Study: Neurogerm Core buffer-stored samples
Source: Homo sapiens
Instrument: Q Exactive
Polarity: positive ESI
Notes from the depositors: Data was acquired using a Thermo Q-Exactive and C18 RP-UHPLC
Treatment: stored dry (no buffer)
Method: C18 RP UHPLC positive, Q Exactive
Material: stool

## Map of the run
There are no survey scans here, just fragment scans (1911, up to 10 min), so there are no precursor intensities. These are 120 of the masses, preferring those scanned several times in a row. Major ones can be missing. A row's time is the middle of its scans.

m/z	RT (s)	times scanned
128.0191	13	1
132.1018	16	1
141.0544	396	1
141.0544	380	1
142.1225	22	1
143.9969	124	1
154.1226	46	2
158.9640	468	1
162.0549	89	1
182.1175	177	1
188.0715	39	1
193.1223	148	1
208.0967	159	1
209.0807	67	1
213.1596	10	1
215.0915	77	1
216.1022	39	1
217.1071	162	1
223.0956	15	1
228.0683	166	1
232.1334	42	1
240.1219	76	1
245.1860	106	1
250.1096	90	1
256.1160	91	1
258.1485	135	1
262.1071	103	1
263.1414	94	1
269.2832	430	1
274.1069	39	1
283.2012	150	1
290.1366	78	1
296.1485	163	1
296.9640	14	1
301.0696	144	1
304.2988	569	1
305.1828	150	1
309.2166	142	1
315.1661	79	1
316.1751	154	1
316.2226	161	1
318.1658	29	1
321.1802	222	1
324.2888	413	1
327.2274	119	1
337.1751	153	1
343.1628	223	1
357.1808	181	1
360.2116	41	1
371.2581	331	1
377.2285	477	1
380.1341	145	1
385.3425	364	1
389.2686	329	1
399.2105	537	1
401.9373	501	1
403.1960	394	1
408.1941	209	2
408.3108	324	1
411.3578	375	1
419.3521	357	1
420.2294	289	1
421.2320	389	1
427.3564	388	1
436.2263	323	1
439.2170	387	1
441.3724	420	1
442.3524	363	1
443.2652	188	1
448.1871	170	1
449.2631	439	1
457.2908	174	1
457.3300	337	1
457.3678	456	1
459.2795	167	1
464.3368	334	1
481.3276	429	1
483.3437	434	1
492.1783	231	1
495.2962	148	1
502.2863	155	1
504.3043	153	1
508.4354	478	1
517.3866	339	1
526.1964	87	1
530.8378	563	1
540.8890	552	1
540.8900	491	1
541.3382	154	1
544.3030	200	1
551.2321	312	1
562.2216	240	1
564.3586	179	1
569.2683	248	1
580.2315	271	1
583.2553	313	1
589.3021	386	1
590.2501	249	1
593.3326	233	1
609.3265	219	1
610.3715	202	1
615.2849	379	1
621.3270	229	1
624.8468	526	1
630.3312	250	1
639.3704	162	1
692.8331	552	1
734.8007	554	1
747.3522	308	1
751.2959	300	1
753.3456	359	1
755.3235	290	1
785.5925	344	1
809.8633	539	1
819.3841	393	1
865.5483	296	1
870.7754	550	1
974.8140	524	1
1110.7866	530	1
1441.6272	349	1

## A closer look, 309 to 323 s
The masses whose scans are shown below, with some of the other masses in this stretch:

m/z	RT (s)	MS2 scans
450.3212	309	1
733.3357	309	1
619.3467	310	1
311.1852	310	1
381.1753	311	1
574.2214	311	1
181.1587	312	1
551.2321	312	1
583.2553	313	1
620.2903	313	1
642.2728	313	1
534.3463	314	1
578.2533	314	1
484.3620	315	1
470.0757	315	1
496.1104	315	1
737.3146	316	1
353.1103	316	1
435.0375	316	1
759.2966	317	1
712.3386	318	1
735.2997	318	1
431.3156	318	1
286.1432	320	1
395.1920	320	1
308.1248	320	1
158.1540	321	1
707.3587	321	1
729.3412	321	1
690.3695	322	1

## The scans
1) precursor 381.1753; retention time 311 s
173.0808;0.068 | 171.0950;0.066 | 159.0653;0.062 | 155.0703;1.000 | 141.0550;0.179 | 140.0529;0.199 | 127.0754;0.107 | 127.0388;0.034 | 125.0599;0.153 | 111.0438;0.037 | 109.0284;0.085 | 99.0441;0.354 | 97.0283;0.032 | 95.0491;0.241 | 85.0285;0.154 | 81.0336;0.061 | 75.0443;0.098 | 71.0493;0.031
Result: The ion is C16H29O10+. (p = 0.98).
Annotated peaks: m/z 75.0443 C3H7O2+; m/z 81.0336 C5H5O+; m/z 85.0285 C4H5O2+; m/z 95.0491 C6H7O+; m/z 99.0441 C5H7O2+; m/z 109.0284 C6H5O2+; m/z 125.0599 C7H9O2+; m/z 127.0754 C7H11O2+; m/z 141.0550 C7H9O3+; m/z 155.0703 C8H11O3+; m/z 159.0653 C7H11O4+; m/z 173.0808 C8H13O4+

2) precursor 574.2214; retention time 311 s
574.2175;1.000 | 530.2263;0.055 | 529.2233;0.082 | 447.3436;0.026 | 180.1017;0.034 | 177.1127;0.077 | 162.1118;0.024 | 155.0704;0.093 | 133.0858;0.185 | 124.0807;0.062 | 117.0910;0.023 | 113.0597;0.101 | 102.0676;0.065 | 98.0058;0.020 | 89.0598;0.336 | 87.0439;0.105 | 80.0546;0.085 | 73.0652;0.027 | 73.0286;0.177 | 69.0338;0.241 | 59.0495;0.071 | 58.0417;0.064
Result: Fragments with one fitting formula: 155.0704 C8H11O3+, 133.0858 C6H13O3+, 117.0910 C6H13O2+, 113.0597 C6H9O2+, 89.0598 C4H9O2+, 87.0439 C4H7O2+, 73.0652 C4H9O+, 73.0286 C3H5O2+, 69.0338 C4H5O+, 59.0495 C3H7O+. No confident formula. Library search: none.

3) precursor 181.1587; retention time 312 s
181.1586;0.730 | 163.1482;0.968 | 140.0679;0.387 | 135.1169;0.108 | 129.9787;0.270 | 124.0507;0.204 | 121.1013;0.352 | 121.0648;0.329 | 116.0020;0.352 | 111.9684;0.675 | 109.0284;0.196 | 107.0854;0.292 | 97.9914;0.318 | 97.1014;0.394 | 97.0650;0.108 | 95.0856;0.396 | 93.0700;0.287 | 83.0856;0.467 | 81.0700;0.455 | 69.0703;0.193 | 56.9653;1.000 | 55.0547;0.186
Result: The ion is C12H21O+. (p = 1.00).
Annotated peaks: m/z 55.0547 C4H7+; m/z 69.0703 C5H9+; m/z 81.0700 C6H9+; m/z 83.0856 C6H11+ (C6H10O lost); m/z 93.0700 C7H9+ (C5H12O lost); m/z 95.0856 C7H11+ (C5H10O lost); m/z 97.0650 C6H9O+ (C6H12 lost); m/z 97.1014 C7H13+ (C5H8O lost); m/z 107.0854 C8H11+ (C4H10O lost); m/z 121.1013 C9H13+ (C3H8O lost); m/z 135.1169 C10H15+ (C2H6O lost); m/z 163.1482 C12H19+ (H2O lost); m/z 181.1586 precursor

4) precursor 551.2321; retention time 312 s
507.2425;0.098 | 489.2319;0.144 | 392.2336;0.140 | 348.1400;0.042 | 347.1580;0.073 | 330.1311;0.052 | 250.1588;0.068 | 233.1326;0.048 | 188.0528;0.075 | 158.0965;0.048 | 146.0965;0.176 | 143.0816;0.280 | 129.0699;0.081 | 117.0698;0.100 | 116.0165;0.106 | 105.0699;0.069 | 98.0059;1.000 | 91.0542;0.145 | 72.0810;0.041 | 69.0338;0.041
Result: [M+H]+ of C29H34N4O5S; a weak lead is CC(C)C1NC(=O)N(C(Cc2ccccc2)CC(O)C(Cc2ccccc2)NC(=O)OCc2cncs2)C1=O or something close to it. (p = 0.53).
Annotated peaks: m/z 69.0338 C4H5O+; m/z 72.0810 C4H10N+; m/z 91.0542 C7H7+; m/z 98.0059 C4H4NS+; m/z 105.0699 C8H9+; m/z 116.0165 C4H6NOS+; m/z 117.0698 C9H9+; m/z 129.0699 C10H9+; m/z 143.0816 C6H11N2O2+; m/z 146.0965 C10H12N+; m/z 158.0965 C11H12N+; m/z 188.0528 C11H10NS+; m/z 330.1311 C22H20NS+; m/z 347.1580 C22H23N2S+; m/z 392.2336 C24H30N3O2+; m/z 489.2319 C28H33N4O2S+ (CH2O3 lost); m/z 507.2425 C28H35N4O3S+ (CO2 lost)
Candidates for C29H34N4O5S [M+H]+, with the chance of each: CC(C)C1NC(=O)N(C(Cc2ccccc2)CC(O)C(Cc2ccccc2)NC(=O)OCc2cncs2)C1=O: 0.44; CC(C)C1NC(=O)N(C(Cc2ccccc2)CC(O)C(Cc2ccccc2)N(Cc2cncs2)C(=O)O)C1=O: 0.03; none of these: 0.53

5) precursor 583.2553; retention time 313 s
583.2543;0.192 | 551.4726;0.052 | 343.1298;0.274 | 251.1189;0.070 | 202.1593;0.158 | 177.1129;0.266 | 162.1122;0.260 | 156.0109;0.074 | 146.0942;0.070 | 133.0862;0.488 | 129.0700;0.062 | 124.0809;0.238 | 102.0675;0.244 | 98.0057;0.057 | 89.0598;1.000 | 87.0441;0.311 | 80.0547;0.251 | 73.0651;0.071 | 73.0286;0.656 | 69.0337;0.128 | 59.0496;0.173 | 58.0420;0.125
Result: Fragments with one fitting formula: 133.0862 C6H13O3+, 129.0700 C10H9+, 89.0598 C4H9O2+, 87.0441 C4H7O2+, 73.0651 C4H9O+, 73.0286 C3H5O2+, 69.0337 C4H5O+, 59.0496 C3H7O+. No confident formula. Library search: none.

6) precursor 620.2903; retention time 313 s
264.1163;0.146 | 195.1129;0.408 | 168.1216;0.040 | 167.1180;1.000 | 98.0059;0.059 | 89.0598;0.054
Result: Fragments with one fitting formula: 167.1180 C9H15N2O+, 89.0598 C4H9O2+. No confident formula. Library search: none.

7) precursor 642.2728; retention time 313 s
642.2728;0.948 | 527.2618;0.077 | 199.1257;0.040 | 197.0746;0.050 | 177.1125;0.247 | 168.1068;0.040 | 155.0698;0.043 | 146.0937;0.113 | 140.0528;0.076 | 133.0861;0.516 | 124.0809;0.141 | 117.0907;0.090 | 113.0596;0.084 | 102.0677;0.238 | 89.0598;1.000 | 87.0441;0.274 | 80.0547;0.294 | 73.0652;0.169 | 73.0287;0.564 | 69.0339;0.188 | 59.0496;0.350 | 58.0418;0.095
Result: Fragments with one fitting formula: 133.0861 C6H13O3+, 113.0596 C6H9O2+, 89.0598 C4H9O2+, 87.0441 C4H7O2+, 73.0652 C4H9O+, 73.0287 C3H5O2+, 69.0339 C4H5O+, 59.0496 C3H7O+. No confident formula. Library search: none.

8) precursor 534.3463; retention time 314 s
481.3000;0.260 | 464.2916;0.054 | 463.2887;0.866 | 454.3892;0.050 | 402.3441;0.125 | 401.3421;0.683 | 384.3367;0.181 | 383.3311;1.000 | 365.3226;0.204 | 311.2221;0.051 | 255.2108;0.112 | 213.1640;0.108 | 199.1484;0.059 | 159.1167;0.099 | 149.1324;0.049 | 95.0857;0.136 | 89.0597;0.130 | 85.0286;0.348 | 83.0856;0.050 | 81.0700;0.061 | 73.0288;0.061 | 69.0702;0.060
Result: C27H52NO7S+; most likely C27H48O7S as [M+NH4]+. No structure assigned. (p = 0.96).
Annotated peaks: m/z 69.0702 C5H9+; m/z 73.0288 C3H5O2+; m/z 81.0700 C6H9+; m/z 83.0856 C6H11+; m/z 85.0286 C4H5O2+; m/z 95.0857 C7H11+; m/z 149.1324 C11H17+; m/z 159.1167 C12H15+; m/z 199.1484 C15H19+; m/z 213.1640 C16H21+; m/z 255.2108 C19H27+; m/z 311.2221 C18H31O4+; m/z 365.3226 C24H45S+; m/z 454.3892 C27H52NO4+ (SO3 lost); m/z 463.2887 C27H43O4S+; m/z 481.3000 C27H45O5S+ (2 H2O + NH3 lost)
Candidates for C27H48O7S [M+NH4]+, with the chance of each: CC(CCCC(C)C1CCC2C3C(O)CC4CC(O)CCC4(C)C3CC(O)C12C)COS(=O)(=O)O (in silico): 0.13; none of these: 0.87

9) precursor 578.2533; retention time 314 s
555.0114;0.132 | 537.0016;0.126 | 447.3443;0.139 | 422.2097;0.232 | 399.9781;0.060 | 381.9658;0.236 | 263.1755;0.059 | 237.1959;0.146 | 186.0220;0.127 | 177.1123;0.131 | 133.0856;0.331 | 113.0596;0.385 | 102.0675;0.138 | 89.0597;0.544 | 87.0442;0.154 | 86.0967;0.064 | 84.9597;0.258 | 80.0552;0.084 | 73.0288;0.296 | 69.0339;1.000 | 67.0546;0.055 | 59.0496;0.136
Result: Fragments with one fitting formula: 89.0597 C4H9O2+, 87.0442 C4H7O2+, 86.0967 C5H12N+, 73.0288 C3H5O2+, 69.0339 C4H5O+, 67.0546 C5H7+, 59.0496 C3H7O+. No confident formula. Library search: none.

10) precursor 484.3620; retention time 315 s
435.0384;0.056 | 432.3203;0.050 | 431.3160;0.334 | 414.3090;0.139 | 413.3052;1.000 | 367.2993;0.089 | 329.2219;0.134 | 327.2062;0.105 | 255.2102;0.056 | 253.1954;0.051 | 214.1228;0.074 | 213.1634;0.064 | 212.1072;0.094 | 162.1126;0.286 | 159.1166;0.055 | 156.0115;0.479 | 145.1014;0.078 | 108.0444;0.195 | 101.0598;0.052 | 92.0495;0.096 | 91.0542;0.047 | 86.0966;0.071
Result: The ion is C27H50NO6+. (p = 0.99).
Annotated peaks: m/z 91.0542 C7H7+; m/z 101.0598 C5H9O2+; m/z 145.1014 C11H13+; m/z 159.1166 C12H15+; m/z 162.1126 C7H16NO3+; m/z 212.1072 C14H14NO+; m/z 213.1634 C16H21+; m/z 214.1228 C14H16NO+; m/z 253.1954 C19H25+; m/z 255.2102 C19H27+; m/z 367.2993 C26H39O+; m/z 413.3052 C27H41O3+; m/z 431.3160 C27H43O4+ (2 H2O + NH3 lost)

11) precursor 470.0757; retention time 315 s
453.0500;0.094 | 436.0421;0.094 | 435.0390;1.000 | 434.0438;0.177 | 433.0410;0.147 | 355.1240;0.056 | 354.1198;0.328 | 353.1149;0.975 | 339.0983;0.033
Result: Neutral losses: H2O + NH3 to 435.0390. Tentative formulas, best first: C19H22NO9P2+, score 0.15. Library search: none.

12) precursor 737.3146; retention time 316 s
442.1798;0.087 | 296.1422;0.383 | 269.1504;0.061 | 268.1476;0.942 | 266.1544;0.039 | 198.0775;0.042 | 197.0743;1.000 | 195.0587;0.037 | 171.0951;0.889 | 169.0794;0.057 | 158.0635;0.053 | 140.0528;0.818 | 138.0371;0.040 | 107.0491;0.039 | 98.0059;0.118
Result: [M+H]+ of C37H48N6O6S2; a weak lead is CC(C)c1nc(CN(C)C(=O)NC(C(=O)NC(Cc2ccccc2)CC(O)C(Cc2ccc(O)cc2)NC(=O)OCc2cncs2)C(C)C)cs1 or something close to it. (p = 0.52). Class: Carboxylic acids and derivatives.
Annotated peaks: m/z 98.0059 C4H4NS+; m/z 138.0371 C7H8NS+; m/z 140.0528 C7H10NS+; m/z 158.0635 C7H12NOS+; m/z 169.0794 C8H13N2S+; m/z 171.0951 C8H15N2S+; m/z 197.0743 C9H13N2OS+; m/z 268.1476 C13H22N3OS+
Candidates for C37H48N6O6S2 [M+H]+, with the chance of each: CC(C)c1nc(CN(C)C(=O)NC(C(=O)NC(Cc2ccccc2)CC(O)C(Cc2ccc(O)cc2)NC(=O)OCc2cncs2)C(C)C)cs1: 0.11; none of these: 0.89

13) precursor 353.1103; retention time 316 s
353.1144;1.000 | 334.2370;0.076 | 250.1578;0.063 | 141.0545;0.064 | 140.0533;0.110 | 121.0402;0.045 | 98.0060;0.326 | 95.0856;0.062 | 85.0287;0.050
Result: Fragments with one fitting formula: 141.0545 C7H9O3+, 95.0856 C7H11+, 85.0287 C4H5O2+. No confident formula. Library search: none.

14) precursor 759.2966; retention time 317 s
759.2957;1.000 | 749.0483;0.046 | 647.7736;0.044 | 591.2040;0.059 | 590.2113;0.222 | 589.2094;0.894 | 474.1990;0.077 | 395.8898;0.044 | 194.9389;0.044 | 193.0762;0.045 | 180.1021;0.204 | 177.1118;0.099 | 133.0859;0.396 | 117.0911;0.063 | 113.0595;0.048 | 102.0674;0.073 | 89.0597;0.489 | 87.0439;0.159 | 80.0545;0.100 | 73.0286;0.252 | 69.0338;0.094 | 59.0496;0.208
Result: Elutes with scan 12, and the two masses fit one molecule, C37H48N6O6S2, as [M+H]+ there and [M+Na]+ here. That would make the ion C37H48N6NaO6S2+.
Annotated peaks: m/z 59.0496 C3H7O+; m/z 69.0338 C4H5O+; m/z 73.0286 C3H5O2+; m/z 87.0439 C4H7O2+; m/z 113.0595 C6H9O2+; m/z 117.0911 C6H13O2+; m/z 180.1021 C10H14NO2+; m/z 194.9389 C2H4NaO5S2+; m/z 759.2957 precursor

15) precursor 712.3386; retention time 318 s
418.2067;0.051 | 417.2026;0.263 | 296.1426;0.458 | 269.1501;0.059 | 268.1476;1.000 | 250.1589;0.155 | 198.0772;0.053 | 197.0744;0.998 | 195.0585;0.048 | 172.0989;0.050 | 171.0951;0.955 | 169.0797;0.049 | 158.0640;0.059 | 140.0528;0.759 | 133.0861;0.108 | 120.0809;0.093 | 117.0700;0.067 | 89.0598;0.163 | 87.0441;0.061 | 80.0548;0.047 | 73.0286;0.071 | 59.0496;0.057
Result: Fragments with one fitting formula: 133.0861 C6H13O3+, 120.0809 C8H10N+, 117.0700 C9H9+, 89.0598 C4H9O2+, 87.0441 C4H7O2+, 73.0286 C3H5O2+, 59.0496 C3H7O+. No confident formula. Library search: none.

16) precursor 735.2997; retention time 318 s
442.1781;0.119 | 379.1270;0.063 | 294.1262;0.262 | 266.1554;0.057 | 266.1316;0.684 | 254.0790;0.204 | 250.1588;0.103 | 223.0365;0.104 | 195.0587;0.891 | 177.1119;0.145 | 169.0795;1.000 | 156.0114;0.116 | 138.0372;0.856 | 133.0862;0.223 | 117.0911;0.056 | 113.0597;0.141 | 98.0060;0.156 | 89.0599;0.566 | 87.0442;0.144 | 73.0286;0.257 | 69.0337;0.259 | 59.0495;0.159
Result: C37H47N6O6S2+; most likely C37H46N6O6S2 as [M+H]+. No structure assigned. (p = 0.85).
Annotated peaks: m/z 59.0495 C3H7O+; m/z 69.0337 C4H5O+; m/z 73.0286 C3H5O2+; m/z 87.0442 C4H7O2+; m/z 98.0060 C4H4NS+; m/z 113.0597 C6H9O2+; m/z 117.0911 C6H13O2+; m/z 138.0372 C7H8NS+; m/z 156.0114 C6H6NO2S+; m/z 169.0795 C8H13N2S+; m/z 195.0587 C9H11N2OS+; m/z 266.1316 C13H20N3OS+; m/z 294.1262 C14H20N3O2S+

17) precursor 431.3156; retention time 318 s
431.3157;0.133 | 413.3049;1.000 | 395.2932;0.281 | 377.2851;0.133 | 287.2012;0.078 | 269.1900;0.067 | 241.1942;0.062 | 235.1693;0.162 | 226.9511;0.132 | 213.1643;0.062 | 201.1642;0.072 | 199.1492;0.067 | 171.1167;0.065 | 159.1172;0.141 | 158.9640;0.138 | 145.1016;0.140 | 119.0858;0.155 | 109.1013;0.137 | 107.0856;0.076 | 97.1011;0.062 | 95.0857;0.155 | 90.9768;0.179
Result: The ion is C27H43O4+. (p = 1.00). Class: Steroids and steroid derivatives.
Annotated peaks: m/z 95.0857 C7H11+; m/z 97.1011 C7H13+; m/z 107.0856 C8H11+; m/z 109.1013 C8H13+; m/z 119.0858 C9H11+; m/z 145.1016 C11H13+; m/z 159.1172 C12H15+; m/z 171.1167 C13H15+; m/z 201.1642 C15H21+; m/z 213.1643 C16H21+; m/z 235.1693 C15H23O2+; m/z 241.1942 C18H25+; m/z 269.1900 C19H25O+; m/z 287.2012 C19H27O2+; m/z 377.2851 C27H37O+ (3 H2O lost); m/z 395.2932 C27H39O2+ (2 H2O lost); m/z 413.3049 C27H41O3+ (H2O lost); m/z 431.3157 precursor

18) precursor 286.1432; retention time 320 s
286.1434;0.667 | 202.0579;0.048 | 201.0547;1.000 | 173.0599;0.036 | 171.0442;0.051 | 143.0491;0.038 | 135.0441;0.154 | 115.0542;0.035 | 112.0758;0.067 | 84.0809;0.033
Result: Piperine, C17H19NO3, [M+H]+, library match (level 2). SMILES O=C(C=CC=Cc1ccc2c(c1)OCO2)N1CCCCC1.
Annotated peaks: m/z 84.0809 C5H10N+ tetrahydropyridinium (piperidine type); m/z 112.0758 C6H10NO+ (*C(=O)N1CCCCC1); m/z 115.0542 C9H7+; m/z 135.0441 C8H7O2+; m/z 143.0491 C10H7O+; m/z 171.0442 C11H7O2+; m/z 173.0599 C11H9O2+ (*C=CC=Cc1ccc2c(c1)OCO2); m/z 201.0547 C12H9O3+ (*C(=O)C=CC=Cc1ccc2c(c1)OCO2); m/z 286.1434 precursor

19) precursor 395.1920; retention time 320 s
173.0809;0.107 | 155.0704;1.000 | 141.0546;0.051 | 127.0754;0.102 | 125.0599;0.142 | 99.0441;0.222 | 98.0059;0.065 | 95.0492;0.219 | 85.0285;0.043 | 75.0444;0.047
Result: C17H31O10+; most likely C17H30O10 as [M+H]+. No structure assigned. (p = 0.80).
Annotated peaks: m/z 75.0444 C3H7O2+; m/z 85.0285 C4H5O2+; m/z 95.0492 C6H7O+; m/z 99.0441 C5H7O2+; m/z 125.0599 C7H9O2+; m/z 127.0754 C7H11O2+; m/z 141.0546 C7H9O3+; m/z 155.0704 C8H11O3+; m/z 173.0809 C8H13O4+
Candidates for C17H30O10 [M+H]+, with the chance of each: COCC1OC(OC2C3COC(O3)C(OC)C2OC)C(OC)C(OC)C1O (in silico): 0.10; COCC1OC(OC2C3COC(O3)C(O)C2OC)C(OC)C(OC)C1OC (in silico): 0.03; COCC1OC(OC2C=C(OC)C(O)OC2CO)C(OC)C(OC)C1OC: 0.03; COCC1OC(OC2C3COC(O3)C(OC)C2OC)C(O)C(OC)C1OC (in silico): 0.03; none of these: 0.81

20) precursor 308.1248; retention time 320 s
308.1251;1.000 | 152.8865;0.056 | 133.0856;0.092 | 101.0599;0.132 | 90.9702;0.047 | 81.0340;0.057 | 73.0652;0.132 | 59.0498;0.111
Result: Appears at about the same time as scan 18, and together they fit one molecule, C17H19NO3, as [M+H]+ there and [M+Na]+ here. Likely Piperine, O=C(C=CC=Cc1ccc2c(c1)OCO2)N1CCCCC1 (C17H19NO3, [M+Na]+). This ion alone may not settle the call. (p = 0.86).
Annotated peaks: m/z 59.0498 C3H7O+; m/z 73.0652 C4H9O+; m/z 81.0340 C5H5O+; m/z 101.0599 C5H9O2+; m/z 308.1251 precursor

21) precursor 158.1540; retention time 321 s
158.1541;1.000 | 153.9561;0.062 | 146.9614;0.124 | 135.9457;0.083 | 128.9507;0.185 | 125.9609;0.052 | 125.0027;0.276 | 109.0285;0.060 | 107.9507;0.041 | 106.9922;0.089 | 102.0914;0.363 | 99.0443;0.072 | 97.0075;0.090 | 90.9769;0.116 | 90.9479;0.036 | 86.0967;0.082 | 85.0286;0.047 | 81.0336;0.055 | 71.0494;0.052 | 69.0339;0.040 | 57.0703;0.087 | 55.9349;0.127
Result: C9H20NO+; most likely C9H19NO as [M+H]+. No structure assigned.

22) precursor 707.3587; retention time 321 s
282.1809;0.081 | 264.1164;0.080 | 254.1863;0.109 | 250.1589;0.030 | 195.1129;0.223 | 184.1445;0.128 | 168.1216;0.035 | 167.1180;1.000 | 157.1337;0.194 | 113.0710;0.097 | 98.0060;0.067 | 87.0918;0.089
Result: Fragments with one fitting formula: 167.1180 C9H15N2O+, 157.1337 C8H17N2O+, 113.0710 C5H9N2O+, 87.0918 C4H11N2+. No confident formula. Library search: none.

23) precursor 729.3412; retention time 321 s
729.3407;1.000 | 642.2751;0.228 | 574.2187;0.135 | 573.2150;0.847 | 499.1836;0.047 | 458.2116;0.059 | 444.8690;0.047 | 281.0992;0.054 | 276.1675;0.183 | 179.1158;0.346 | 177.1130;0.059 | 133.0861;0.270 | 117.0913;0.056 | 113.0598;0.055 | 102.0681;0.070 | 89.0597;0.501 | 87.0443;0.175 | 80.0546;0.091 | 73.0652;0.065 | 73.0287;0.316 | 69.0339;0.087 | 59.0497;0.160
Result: Fragments with one fitting formula: 133.0861 C6H13O3+, 117.0913 C6H13O2+, 113.0598 C6H9O2+, 89.0597 C4H9O2+, 87.0443 C4H7O2+, 73.0652 C4H9O+, 73.0287 C3H5O2+, 69.0339 C4H5O+, 59.0497 C3H7O+. No confident formula. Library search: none.

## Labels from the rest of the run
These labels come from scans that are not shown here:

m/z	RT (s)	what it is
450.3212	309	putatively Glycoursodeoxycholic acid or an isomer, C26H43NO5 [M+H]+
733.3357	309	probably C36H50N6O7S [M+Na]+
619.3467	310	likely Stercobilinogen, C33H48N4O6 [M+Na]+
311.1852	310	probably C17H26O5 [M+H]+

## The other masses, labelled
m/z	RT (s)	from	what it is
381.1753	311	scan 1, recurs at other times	C16H29O10+ (perhaps background, or a peak's tail)
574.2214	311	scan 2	unknown
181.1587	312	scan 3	C12H21O+
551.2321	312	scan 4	tentatively CC(C)C1NC(=O)N(C(Cc2ccccc2)CC(O)C(Cc2ccccc2)NC(=O)OCc2cncs2)C1=O or an isomer, C29H34N4O5S [M+H]+
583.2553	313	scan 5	unknown
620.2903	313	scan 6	unknown
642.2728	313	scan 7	unknown
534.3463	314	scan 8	probably C27H48O7S [M+NH4]+
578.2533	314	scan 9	unknown
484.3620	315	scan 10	C27H50NO6+
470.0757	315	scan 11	unknown
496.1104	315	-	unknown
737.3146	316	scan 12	tentatively CC(C)c1nc(CN(C)C(=O)NC(C(=O)NC(Cc2ccccc2)CC(O)C(Cc2ccc(O)cc2)NC(=O)OCc2cncs2)C(C)C)cs1 or an isomer, C37H48N6O6S2 [M+H]+
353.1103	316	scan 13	unknown
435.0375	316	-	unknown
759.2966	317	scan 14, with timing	probably [M+Na]+ of the molecule that gives 737.3146 (C37H48N6O6S2)
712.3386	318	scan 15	unknown
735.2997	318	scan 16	probably C37H46N6O6S2 [M+H]+
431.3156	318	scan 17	C27H43O4+
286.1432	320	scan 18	putatively Piperine, C17H19NO3 [M+H]+
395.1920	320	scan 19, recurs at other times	probably C17H30O10 [M+H]+ (perhaps background, or a peak's tail)
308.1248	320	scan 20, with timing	probably [M+Na]+ of the molecule that gives 286.1432 (putatively Piperine)
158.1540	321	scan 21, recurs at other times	probably C9H19NO [M+H]+ (perhaps background, or a peak's tail)
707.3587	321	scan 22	unknown
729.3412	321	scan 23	unknown
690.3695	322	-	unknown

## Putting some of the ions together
- At 316 s, 2 masses probably come from one molecule, tentatively CC(C)c1nc(CN(C)C(=O)NC(C(=O)NC(Cc2ccccc2)CC(O)C(Cc2ccc(O)cc2)NC(=O)OCc2cncs2)C(C)C)cs1 or an isomer (C37H48N6O6S2): 737.3146 [M+H]+ and 759.2966 [M+Na]+.
- At 320 s, 2 masses probably come from one molecule, putatively Piperine (C17H19NO3): 286.1432 [M+H]+ and 308.1248 [M+Na]+.